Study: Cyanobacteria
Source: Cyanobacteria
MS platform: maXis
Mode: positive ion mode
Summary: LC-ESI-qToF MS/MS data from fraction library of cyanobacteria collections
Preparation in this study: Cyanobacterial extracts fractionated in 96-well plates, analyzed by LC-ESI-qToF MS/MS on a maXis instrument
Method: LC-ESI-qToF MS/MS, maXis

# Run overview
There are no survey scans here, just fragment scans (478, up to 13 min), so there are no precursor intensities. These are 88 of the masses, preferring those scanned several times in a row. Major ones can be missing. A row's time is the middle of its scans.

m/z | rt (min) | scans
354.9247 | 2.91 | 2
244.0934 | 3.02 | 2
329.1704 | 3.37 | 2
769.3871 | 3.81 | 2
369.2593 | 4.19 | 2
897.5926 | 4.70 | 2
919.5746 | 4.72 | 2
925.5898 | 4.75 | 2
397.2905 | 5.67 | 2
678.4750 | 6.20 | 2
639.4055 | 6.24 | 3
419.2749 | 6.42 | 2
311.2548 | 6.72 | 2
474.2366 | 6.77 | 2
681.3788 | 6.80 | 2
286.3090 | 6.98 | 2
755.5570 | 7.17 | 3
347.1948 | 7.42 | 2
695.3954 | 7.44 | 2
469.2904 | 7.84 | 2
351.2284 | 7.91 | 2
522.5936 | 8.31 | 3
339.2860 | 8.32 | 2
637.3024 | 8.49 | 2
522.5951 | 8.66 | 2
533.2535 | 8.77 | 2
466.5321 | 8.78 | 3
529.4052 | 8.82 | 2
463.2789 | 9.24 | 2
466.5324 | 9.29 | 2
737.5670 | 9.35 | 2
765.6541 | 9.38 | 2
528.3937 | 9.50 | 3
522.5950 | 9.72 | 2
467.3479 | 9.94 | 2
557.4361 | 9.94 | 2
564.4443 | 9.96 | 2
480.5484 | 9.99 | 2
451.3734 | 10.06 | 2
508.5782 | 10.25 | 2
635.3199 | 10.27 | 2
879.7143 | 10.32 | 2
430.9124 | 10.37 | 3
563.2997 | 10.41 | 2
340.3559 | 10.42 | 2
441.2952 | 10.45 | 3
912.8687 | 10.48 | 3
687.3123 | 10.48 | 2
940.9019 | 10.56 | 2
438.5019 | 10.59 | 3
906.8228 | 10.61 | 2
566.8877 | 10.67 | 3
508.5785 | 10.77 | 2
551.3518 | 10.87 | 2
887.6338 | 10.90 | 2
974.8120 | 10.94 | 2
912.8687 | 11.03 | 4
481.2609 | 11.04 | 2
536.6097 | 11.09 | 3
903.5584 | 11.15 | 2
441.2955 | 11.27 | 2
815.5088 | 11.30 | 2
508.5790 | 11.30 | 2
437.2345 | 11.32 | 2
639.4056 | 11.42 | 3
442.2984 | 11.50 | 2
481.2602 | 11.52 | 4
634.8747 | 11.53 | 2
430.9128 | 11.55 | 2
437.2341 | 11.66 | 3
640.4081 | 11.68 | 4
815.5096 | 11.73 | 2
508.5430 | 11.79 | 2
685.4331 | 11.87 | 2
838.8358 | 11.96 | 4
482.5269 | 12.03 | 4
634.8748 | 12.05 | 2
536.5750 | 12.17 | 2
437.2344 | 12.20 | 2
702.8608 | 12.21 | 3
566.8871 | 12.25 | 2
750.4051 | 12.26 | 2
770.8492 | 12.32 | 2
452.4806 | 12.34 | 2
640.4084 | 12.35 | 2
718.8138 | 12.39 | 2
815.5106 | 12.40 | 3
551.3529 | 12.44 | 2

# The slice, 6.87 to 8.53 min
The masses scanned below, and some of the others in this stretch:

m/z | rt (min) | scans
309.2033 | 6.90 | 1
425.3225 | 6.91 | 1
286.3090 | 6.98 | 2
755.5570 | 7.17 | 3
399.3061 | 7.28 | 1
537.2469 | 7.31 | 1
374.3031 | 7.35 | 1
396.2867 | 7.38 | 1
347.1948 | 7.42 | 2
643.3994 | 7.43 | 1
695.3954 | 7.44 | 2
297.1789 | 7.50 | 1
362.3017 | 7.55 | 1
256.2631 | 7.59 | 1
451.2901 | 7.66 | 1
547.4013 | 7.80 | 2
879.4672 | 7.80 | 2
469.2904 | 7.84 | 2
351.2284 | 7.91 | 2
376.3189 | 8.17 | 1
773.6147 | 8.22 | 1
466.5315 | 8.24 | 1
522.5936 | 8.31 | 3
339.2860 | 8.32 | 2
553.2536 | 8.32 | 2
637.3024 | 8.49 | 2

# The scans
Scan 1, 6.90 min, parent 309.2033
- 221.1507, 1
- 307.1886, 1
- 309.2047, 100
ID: Ion C16H30NaO4+, likely [M+Na]+ of C16H30O4; structure open. This scan alone may not settle the call. Confidence 0.82.
Assigned peaks:
  221.1507 C12H22NaO2+ (C4H8O2 lost)
  309.2047 C16H30NaO4+ precursor
Candidates for C16H30O4 [M+Na]+, with the chance of each:
  0.13 2,2,4-Trimethyl-1,3-pentadienol diisobutyrate, CC(C)C(=O)OCC(C)(C)C(OC(=O)C(C)C)C(C)C
  0.07 2,4,4-trimethylpentane-1,3-diyl bis(2-methylpropanoate), CC(C)C(=O)OCC(C)C(OC(=O)C(C)C)C(C)(C)C
  0.03 [(2R)-5-butanoyloxy-2,4,4-trimethylpentyl] butanoate, CCCC(=O)OCC(C)CC(C)(C)COC(=O)CCC
  0.77 none of these

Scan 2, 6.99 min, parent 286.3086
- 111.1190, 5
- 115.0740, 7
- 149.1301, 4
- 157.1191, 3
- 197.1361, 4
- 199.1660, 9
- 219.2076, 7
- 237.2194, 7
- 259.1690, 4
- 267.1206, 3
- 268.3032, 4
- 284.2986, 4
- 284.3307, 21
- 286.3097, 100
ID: Tentative composition C18H40NO+. This scan alone may not settle the call.

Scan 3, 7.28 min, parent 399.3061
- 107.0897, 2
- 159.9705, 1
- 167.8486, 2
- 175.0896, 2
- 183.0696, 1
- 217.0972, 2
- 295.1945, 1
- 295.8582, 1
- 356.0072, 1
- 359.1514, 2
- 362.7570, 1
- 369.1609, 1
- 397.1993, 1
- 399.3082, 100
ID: Tentative composition C21H44NaO5+. This ion alone may not settle the call.

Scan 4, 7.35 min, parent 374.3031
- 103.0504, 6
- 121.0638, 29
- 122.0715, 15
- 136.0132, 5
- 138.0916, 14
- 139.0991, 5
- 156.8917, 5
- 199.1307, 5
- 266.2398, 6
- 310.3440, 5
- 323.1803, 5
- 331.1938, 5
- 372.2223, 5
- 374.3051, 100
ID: Tentative composition C24H40NO2+. Confidence 0.53.
Assigned peaks:
  121.0638 C8H9O+
  138.0916 C8H12NO+
  374.3051 C24H40NO2+ precursor

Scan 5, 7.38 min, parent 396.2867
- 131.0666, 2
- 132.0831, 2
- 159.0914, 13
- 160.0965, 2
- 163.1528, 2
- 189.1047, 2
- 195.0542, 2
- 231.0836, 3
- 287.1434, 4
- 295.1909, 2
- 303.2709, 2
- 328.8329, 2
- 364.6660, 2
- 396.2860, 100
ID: Tentative composition C24H39NNaO2+. This ion alone may not settle the call.

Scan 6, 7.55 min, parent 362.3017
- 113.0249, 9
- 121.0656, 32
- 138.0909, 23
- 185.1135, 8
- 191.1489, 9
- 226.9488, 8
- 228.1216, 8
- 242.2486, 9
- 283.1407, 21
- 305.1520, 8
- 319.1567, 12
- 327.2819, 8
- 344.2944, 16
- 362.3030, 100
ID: Tentative composition C23H40NO2+.

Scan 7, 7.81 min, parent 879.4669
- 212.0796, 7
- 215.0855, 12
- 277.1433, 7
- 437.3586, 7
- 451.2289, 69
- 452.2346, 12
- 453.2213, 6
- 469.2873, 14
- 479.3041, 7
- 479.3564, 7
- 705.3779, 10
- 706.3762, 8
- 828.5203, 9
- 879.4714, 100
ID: Tentative composition C44H72NaO16+. Confidence 0.75.
Assigned peaks:
  479.3041 C27H43O7+
  879.4714 C44H72NaO16+ precursor

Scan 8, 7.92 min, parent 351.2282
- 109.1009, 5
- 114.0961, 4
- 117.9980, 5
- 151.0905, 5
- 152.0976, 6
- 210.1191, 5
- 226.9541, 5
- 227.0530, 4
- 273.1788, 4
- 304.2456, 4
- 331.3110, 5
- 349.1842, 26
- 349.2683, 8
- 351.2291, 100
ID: Composition C22H32NaO2+; not identified further. This ion alone may not settle the call.

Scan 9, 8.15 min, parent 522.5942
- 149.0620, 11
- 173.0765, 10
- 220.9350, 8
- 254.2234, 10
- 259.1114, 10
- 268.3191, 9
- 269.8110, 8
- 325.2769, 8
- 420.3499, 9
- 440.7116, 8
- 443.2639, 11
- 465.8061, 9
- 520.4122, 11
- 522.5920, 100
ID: Tentative composition C36H76N+. This scan alone may not settle the call.

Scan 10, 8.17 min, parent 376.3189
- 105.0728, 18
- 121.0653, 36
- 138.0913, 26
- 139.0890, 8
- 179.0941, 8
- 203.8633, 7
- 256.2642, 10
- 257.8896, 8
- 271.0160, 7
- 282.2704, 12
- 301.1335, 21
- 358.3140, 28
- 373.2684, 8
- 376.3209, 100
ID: Ion C24H42NO2+, likely [M+H]+ of C24H41NO2; structure open.

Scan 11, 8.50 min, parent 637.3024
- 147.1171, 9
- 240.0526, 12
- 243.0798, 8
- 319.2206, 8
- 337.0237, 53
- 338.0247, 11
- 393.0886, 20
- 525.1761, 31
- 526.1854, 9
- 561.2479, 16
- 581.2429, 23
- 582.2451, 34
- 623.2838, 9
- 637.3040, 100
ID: Tentative composition C33H51O8P2+. This scan alone may not settle the call. Confidence 0.73.
Assigned peaks:
  147.1171 C11H15+
  393.0886 C15H23O8P2+
  525.1761 C25H35O8P2+
  561.2479 C30H43O6P2+ (C3H8O2 lost)
  581.2429 C29H43O8P2+ (C4H8 lost)
  623.2838 C32H49O8P2+ (CH2 lost)
  637.3040 C33H51O8P2+ precursor
Candidates for C33H50O8P2 [M+H]+, with the chance of each:
  0.30 CC(C)(C)c1ccc(OP2(=O)OCC3(CO2)COP(=O)(Oc2ccc(C(C)(C)C)cc2C(C)(C)C)OC3)c(C(C)(C)C)c1
  0.70 none of these

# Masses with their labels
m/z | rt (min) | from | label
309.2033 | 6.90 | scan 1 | probably C16H30O4 [M+Na]+
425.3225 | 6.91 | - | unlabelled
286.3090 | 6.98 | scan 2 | tentatively C18H40NO+
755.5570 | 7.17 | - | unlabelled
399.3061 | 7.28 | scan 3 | tentatively C21H44NaO5+
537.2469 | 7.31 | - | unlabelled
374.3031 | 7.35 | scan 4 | tentatively C24H40NO2+
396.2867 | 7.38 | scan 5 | tentatively C24H39NNaO2+
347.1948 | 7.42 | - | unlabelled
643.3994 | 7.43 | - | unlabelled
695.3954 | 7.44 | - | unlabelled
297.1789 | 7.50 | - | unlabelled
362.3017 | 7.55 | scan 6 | tentatively C23H40NO2+
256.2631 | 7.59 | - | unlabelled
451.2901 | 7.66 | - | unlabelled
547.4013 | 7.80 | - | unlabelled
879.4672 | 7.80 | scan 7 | tentatively C44H72NaO16+
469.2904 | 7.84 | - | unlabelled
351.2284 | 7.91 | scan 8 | probably C22H32NaO2+
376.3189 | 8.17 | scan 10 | probably C24H41NO2 [M+H]+
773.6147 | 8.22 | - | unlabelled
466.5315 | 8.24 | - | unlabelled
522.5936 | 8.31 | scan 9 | tentatively C36H76N+
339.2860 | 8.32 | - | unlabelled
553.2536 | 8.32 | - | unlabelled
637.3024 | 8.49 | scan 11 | tentatively C33H51O8P2+